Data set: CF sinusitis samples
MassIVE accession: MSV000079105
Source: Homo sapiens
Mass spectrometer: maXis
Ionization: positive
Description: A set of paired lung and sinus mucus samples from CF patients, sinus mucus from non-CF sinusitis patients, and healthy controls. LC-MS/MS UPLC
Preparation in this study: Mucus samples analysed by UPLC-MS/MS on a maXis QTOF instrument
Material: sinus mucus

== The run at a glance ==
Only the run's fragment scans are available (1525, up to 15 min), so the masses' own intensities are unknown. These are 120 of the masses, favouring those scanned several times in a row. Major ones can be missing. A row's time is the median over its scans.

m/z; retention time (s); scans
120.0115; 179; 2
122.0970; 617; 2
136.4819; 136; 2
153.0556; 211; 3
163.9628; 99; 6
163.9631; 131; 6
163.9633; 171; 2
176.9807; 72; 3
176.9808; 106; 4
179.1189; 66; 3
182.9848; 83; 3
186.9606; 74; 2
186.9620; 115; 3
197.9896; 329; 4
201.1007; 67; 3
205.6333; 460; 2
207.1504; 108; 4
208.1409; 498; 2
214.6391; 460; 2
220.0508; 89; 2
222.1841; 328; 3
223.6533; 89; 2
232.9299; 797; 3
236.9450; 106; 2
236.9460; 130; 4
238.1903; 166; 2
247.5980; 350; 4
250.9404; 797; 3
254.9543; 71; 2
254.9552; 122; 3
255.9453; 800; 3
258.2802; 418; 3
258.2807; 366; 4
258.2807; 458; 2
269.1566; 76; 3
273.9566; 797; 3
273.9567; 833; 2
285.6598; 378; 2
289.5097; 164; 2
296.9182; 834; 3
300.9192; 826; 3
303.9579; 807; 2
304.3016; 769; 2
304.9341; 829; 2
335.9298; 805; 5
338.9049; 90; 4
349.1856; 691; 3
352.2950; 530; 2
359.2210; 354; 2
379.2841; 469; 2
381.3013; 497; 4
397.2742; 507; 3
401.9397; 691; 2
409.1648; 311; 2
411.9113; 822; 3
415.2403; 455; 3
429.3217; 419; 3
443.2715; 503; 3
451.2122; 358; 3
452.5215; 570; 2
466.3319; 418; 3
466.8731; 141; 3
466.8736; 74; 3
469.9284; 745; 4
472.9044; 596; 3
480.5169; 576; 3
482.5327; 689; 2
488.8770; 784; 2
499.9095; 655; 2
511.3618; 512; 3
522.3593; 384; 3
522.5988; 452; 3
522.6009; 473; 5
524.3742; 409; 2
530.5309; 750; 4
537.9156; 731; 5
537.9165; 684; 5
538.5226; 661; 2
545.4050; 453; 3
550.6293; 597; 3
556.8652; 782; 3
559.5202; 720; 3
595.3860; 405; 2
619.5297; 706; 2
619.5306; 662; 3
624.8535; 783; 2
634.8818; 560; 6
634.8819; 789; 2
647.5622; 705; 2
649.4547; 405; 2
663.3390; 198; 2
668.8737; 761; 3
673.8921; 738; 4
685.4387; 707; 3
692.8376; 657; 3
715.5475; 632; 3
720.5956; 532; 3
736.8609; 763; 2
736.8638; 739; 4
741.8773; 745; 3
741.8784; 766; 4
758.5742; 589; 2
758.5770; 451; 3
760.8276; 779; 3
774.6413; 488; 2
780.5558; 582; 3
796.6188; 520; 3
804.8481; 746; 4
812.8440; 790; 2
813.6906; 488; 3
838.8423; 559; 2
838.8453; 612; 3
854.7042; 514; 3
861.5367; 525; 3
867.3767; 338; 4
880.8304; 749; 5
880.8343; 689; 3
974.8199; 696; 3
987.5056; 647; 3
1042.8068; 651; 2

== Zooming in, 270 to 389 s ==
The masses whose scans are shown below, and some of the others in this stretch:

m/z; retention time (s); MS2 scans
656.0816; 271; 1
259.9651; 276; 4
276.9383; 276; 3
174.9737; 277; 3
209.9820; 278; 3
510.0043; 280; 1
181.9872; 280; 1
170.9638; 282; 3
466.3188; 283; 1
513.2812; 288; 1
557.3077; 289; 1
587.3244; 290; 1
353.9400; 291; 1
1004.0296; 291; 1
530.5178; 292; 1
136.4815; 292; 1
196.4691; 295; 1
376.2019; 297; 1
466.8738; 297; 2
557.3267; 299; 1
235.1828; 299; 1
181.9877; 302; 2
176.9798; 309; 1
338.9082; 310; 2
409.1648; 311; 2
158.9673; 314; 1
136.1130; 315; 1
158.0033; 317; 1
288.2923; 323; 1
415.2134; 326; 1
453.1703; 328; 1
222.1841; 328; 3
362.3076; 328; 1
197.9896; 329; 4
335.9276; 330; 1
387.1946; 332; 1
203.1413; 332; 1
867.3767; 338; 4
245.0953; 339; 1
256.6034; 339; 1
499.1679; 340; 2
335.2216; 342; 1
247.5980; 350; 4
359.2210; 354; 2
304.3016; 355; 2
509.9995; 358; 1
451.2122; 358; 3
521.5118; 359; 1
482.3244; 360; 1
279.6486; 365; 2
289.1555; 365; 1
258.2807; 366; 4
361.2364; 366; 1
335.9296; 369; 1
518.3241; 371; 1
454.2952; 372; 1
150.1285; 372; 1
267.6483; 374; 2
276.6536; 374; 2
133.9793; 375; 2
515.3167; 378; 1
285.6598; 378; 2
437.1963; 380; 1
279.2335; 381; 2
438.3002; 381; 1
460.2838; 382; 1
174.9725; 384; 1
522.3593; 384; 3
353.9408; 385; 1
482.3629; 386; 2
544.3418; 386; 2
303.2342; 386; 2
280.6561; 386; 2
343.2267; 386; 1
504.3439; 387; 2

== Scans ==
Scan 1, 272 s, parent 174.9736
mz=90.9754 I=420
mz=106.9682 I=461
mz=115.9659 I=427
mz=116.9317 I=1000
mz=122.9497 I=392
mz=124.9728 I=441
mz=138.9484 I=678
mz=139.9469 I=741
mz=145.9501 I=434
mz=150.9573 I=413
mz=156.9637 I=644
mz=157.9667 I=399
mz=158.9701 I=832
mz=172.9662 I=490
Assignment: Reads as inorganic or metal-containing ion. Confidence 0.65.

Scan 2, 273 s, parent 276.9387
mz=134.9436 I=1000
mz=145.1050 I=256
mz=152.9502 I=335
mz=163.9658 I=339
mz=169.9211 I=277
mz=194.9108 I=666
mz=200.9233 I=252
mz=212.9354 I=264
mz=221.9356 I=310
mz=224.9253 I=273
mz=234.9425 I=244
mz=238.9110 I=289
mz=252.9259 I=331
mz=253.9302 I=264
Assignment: Best ion formula, uncertain: C6H7NaO5PS2+. Much of the strong signal is not assigned to this ion.

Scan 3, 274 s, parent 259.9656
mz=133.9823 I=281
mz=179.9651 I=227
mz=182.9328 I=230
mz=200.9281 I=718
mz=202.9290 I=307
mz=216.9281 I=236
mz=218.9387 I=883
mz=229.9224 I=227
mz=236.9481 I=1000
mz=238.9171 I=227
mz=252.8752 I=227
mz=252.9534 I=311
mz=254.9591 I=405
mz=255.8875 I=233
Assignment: Reads as inorganic or metal-containing ion. Confidence 0.65.

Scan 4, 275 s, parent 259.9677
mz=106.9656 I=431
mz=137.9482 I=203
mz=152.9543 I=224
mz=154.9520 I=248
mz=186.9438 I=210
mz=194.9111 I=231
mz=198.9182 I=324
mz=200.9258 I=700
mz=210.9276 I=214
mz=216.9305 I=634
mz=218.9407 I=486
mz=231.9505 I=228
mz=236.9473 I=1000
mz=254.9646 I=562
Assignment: Reads as inorganic or metal-containing ion. Confidence 0.65.

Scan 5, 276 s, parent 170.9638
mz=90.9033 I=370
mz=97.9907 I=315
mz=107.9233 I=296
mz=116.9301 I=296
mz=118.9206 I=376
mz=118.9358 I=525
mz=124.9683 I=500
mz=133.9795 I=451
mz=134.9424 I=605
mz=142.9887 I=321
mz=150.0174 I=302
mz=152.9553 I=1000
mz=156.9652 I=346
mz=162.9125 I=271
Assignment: Reads as inorganic or metal-containing ion. Confidence 0.65.

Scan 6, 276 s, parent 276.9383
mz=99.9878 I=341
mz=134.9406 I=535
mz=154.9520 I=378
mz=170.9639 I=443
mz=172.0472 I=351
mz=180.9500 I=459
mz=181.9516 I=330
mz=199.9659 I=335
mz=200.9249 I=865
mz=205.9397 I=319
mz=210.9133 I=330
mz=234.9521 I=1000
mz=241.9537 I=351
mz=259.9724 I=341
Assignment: Reads as inorganic or metal-containing ion. Confidence 0.65.

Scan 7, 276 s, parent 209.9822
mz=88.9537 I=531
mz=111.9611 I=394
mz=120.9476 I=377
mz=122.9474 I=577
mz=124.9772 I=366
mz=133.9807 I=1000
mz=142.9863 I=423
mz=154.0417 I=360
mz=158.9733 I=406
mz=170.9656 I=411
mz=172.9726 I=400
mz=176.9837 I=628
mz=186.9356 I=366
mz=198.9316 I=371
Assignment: Reads as inorganic or metal-containing ion. Confidence 0.65.

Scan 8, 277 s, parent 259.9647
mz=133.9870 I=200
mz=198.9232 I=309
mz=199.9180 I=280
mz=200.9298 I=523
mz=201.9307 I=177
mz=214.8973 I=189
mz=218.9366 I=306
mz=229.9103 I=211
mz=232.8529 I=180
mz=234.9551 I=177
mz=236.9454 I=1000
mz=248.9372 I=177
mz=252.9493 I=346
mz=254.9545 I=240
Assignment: Reads as inorganic or metal-containing ion. Confidence 0.65.

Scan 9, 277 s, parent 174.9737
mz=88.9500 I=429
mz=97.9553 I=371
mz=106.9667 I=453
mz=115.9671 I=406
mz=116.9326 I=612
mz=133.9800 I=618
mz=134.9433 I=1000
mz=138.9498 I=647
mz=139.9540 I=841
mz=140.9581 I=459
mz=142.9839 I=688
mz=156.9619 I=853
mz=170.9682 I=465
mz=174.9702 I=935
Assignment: Reads as inorganic or metal-containing ion. Confidence 0.65.

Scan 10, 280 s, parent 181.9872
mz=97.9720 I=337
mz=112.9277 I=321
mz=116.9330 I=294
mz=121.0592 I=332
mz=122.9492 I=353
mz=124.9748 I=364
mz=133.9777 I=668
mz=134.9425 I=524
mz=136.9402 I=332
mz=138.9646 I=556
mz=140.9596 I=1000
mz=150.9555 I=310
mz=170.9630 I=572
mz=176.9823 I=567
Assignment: Reads as inorganic or metal-containing ion. Confidence 0.65.

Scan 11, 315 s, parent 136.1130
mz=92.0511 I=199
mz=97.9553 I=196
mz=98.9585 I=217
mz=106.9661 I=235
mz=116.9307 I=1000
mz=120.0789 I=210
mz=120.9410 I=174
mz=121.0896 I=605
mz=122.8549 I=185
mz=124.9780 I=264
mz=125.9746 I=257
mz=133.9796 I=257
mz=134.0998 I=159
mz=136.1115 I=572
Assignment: Best ion formula, uncertain: C9H14N+. Much of the strong signal is not assigned to this ion.

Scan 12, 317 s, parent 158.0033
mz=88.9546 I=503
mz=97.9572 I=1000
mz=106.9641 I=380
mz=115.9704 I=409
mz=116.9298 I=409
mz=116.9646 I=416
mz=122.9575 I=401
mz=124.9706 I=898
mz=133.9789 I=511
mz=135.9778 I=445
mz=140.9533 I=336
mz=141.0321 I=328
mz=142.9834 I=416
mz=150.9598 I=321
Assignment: Reads as inorganic or metal-containing ion. Confidence 0.65.

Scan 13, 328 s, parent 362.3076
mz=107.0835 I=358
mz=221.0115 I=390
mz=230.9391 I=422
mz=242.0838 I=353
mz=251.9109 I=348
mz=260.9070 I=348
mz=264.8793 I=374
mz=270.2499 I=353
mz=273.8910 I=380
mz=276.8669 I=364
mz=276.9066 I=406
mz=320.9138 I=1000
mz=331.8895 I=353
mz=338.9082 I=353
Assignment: Best ion formula, uncertain: C23H40NO2+. Much of the strong signal is not assigned to this ion.

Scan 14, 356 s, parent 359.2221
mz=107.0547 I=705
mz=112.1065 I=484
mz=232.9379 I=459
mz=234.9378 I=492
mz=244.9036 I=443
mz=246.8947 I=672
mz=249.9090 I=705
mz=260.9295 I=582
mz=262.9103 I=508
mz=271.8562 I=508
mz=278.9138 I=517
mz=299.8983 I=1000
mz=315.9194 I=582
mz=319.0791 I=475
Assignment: Best ion formula, uncertain: C20H32NaO4+. Much of the strong signal is not assigned to this ion.

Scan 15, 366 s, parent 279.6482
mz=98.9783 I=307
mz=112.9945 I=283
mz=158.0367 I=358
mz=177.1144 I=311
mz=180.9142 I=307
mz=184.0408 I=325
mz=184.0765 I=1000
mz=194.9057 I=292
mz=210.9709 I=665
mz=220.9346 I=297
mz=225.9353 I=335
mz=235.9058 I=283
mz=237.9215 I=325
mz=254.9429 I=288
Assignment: Reads as inorganic or metal-containing ion. Confidence 0.65.

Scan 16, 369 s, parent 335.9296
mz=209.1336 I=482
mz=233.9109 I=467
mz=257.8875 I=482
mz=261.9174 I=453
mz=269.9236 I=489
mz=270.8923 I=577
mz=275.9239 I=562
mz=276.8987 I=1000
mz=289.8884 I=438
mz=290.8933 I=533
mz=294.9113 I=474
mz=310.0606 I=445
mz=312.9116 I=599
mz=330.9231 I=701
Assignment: Reads as inorganic or metal-containing ion. Confidence 0.65.

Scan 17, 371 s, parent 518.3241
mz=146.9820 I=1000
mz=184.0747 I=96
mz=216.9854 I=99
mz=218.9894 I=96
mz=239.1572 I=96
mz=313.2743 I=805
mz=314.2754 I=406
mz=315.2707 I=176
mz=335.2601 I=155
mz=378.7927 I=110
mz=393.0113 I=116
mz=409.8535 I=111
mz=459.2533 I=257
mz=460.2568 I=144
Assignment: A weak lead: LPC 16:0, C24H50NO7P, [M+Na]+. Confidence 0.63.
Assigned peaks: 146.9820 C2H5NaO4P+; 313.2743 C19H37O3+; 315.2707 C22H35O+; 335.2601 C21H35O3+

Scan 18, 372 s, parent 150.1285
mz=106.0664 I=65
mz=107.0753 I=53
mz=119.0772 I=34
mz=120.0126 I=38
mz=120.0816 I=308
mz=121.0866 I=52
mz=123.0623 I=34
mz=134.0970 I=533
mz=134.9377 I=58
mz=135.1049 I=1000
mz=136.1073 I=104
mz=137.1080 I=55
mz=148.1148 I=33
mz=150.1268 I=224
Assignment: Ranked ion formulas (unconfirmed): C10H16N+, score 0.82. If right, neutral C10H15N, [M+H]+. Under C10H16N+: peaks explained: 134.0970 C9H12N+, 120.0816 C8H10N+, 106.0664 C7H8N+.

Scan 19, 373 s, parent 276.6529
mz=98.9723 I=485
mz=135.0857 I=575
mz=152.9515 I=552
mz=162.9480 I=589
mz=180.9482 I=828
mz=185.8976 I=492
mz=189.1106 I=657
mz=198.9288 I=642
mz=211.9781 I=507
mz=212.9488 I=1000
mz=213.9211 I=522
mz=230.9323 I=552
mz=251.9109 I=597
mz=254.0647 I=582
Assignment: Reads as inorganic or metal-containing ion. Confidence 0.65.

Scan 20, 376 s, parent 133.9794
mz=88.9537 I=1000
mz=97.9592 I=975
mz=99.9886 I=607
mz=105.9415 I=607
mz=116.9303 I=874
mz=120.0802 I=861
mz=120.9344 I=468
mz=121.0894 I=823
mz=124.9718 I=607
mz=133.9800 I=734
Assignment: Reads as inorganic or metal-containing ion. Confidence 0.80.

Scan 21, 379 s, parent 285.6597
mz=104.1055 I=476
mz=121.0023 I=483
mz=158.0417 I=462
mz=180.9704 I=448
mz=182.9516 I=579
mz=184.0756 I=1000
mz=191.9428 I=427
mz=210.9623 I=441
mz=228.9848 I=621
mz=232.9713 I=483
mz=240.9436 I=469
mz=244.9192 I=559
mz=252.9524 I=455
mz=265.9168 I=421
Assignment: Reads as inorganic or metal-containing ion. Confidence 0.65.

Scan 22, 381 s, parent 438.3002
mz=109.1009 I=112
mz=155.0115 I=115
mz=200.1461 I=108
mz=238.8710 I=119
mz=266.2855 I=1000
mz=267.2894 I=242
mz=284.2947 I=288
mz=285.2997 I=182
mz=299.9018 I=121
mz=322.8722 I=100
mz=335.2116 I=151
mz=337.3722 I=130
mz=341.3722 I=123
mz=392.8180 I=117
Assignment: A weak lead: LPE O-16:1, C21H44NO6P, [M+H]+. Confidence 0.57.
Assigned peaks: 109.1009 C8H13+; 155.0115 C3H8O5P+; 266.2855 C18H36N+; 284.2947 C18H38NO+

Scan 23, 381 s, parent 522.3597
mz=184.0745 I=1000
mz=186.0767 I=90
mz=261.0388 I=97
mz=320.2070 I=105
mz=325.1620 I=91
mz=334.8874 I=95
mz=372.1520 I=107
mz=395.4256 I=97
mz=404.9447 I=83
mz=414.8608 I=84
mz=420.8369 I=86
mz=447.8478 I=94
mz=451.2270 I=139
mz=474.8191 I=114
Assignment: The ion is C26H53NO7P+. Confidence 0.93. Class: Glycerophospholipids.
Assigned peaks: 184.0745 C5H15NO4P+

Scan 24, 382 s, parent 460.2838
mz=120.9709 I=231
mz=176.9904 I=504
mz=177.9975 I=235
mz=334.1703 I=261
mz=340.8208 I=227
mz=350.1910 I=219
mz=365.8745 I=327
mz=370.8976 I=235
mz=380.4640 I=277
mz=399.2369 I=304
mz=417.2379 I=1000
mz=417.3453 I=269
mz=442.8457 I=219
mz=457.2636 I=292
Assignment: Appears at about the same time as scan 22, and together they fit one molecule, C21H44NO6P, as [M+H]+ there and [M+Na]+ here. A weak lead: LPE O-16:1, C21H44NO6P, [M+Na]+. Much of the strong signal is not assigned to this ion.

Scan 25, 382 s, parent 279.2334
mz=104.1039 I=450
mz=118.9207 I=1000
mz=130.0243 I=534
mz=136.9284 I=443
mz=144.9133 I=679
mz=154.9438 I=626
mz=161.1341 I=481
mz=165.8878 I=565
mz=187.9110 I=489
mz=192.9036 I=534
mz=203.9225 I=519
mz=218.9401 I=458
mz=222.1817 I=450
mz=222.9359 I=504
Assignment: Best ion formula, uncertain: C18H31O2+. A better scan would help confirm this. Much of the strong signal is not assigned to this ion.

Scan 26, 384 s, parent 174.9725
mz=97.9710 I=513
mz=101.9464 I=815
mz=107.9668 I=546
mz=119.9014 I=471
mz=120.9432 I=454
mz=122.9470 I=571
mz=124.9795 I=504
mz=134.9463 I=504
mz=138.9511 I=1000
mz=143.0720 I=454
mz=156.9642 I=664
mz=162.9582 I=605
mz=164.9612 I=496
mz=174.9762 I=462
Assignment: Reads as inorganic or metal-containing ion. Confidence 0.65.

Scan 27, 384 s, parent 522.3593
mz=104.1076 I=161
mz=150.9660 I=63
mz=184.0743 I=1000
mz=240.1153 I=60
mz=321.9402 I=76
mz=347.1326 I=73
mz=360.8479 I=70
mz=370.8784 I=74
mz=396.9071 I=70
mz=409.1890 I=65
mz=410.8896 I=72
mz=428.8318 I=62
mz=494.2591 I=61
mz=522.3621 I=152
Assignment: lysophosphatidylcholine; LPC 18:1; C26H52NO7P; [M+H]+. Double-bond position and branching are not determined.
Assigned peaks: 104.1076 C5H14NO+; 184.0743 C5H15NO4P+; 522.3621 precursor

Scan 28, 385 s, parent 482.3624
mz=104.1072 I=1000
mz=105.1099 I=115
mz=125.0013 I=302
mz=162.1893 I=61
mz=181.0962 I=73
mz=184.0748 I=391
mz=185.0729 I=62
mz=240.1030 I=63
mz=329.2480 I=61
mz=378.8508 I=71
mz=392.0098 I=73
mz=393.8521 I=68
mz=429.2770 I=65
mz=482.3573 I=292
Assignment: Best ion formula, uncertain: C24H53NO6P+. Another ion of the same compound would help confirm this. Confidence 0.54.
Assigned peaks: 104.1072 C5H14NO+; 125.0013 C2H6O4P+; 184.0748 C5H15NO4P+; 482.3573 precursor

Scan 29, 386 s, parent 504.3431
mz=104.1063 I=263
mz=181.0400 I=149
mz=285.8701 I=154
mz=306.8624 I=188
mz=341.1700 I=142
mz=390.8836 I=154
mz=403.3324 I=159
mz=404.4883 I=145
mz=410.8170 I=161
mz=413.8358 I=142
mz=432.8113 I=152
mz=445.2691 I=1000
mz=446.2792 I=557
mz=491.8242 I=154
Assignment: Best ion formula, uncertain: C24H52NNaO6P+. A better scan would help confirm this. Much of the strong signal is not assigned to this ion.

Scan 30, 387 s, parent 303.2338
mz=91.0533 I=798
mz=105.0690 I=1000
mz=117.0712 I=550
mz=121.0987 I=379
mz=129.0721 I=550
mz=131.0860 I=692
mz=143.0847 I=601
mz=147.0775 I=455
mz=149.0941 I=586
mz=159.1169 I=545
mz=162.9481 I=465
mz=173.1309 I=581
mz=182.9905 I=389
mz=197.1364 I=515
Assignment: The ion is C20H31O2+. Much of the strong signal is not assigned to this ion.

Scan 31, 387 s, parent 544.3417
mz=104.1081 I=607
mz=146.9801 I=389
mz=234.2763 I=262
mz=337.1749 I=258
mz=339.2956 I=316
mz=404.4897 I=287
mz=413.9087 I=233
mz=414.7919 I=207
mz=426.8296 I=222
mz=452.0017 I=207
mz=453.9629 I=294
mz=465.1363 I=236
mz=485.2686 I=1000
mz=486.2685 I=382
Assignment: Appears at about the same time as scan 27, and the two masses fit one molecule, C26H52NO7P, as [M+H]+ there and [M+Na]+ here. So this ion is probably C26H52NNaO7P+.

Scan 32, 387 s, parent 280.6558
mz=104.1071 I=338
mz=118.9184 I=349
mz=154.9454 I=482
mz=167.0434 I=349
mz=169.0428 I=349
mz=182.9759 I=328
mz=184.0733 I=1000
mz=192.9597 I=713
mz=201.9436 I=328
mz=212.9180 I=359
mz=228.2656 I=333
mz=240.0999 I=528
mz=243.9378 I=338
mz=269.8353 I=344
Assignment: Reads as inorganic or metal-containing ion. A better scan would help confirm this. Confidence 0.71.

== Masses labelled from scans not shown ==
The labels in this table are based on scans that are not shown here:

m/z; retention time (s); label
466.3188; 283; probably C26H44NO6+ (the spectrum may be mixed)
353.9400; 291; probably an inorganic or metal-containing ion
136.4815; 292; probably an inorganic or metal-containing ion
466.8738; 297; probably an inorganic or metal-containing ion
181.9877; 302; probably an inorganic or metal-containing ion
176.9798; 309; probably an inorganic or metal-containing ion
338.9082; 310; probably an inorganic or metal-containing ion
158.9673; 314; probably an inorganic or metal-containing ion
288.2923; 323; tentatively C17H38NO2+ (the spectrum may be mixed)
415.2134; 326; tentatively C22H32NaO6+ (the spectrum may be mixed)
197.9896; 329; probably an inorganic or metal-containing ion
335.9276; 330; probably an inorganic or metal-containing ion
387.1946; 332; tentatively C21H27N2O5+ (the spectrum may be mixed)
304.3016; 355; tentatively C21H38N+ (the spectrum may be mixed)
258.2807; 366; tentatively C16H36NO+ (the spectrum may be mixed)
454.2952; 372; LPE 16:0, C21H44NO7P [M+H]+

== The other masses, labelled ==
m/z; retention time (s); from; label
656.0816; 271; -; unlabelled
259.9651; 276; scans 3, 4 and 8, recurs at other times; probably an inorganic or metal-containing ion (perhaps background, or a peak's tail)
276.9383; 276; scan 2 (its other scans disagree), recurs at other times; tentatively C6H7NaO5PS2+ (the spectrum may be mixed) (perhaps background, or a peak's tail)
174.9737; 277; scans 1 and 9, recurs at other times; probably an inorganic or metal-containing ion (perhaps background, or a peak's tail)
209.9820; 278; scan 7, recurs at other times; probably an inorganic or metal-containing ion (perhaps background, or a peak's tail)
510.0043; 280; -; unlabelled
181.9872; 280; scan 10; probably an inorganic or metal-containing ion
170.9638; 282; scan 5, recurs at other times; probably an inorganic or metal-containing ion (perhaps background, or a peak's tail)
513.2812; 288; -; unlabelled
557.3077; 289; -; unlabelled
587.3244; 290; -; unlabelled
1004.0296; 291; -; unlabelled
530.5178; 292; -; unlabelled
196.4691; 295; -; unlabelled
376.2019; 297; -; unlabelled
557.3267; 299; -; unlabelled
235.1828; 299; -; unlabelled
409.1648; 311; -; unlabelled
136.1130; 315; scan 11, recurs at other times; tentatively C9H14N+ (the spectrum may be mixed) (perhaps background, or a peak's tail)
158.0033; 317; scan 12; probably an inorganic or metal-containing ion
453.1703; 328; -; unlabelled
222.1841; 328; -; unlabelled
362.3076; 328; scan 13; tentatively C23H40NO2+ (the spectrum may be mixed)
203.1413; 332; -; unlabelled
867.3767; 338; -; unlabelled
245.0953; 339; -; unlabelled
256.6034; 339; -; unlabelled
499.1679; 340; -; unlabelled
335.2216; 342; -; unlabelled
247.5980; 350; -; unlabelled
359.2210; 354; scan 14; tentatively C20H32NaO4+ (the spectrum may be mixed)
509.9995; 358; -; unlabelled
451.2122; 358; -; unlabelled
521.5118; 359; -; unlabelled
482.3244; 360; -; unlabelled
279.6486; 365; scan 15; probably an inorganic or metal-containing ion
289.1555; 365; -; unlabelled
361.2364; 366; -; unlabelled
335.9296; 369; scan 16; probably an inorganic or metal-containing ion
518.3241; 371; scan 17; tentatively LPC 16:0, C24H50NO7P [M+Na]+
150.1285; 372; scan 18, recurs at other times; unlabelled (perhaps background, or a peak's tail)
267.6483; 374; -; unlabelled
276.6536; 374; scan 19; probably an inorganic or metal-containing ion
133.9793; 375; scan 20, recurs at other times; probably an inorganic or metal-containing ion (perhaps background, or a peak's tail)
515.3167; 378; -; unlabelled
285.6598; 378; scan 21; probably an inorganic or metal-containing ion
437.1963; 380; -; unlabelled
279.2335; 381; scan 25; tentatively C18H31O2+ (the spectrum may be mixed)
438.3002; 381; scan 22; tentatively LPE O-16:1, C21H44NO6P [M+H]+
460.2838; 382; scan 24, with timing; probably [M+Na]+ of the molecule that gives 438.3002 (tentatively LPE O-16:1)
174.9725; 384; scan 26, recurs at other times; probably an inorganic or metal-containing ion (perhaps background, or a peak's tail)
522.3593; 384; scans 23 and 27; LPC 18:1, C26H52NO7P [M+H]+
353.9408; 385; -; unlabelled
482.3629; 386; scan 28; tentatively C24H53NO6P+
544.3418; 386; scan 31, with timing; probably [M+Na]+ of the molecule that gives 522.3593 (LPC 18:1)
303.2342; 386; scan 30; probably C20H31O2+ (the spectrum may be mixed)
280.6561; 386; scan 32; probably an inorganic or metal-containing ion
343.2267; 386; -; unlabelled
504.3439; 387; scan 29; tentatively C24H52NNaO6P+ (the spectrum may be mixed)

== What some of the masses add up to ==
- At 381 s, 2 masses probably come from one molecule, tentatively LPE O-16:1 (C21H44NO6P): 438.3002 [M+H]+ and 460.2838 [M+Na]+.
- At 384 s, 2 masses probably come from one molecule, LPC 18:1 (C26H52NO7P): 522.3593 [M+H]+ and 544.3418 [M+Na]+.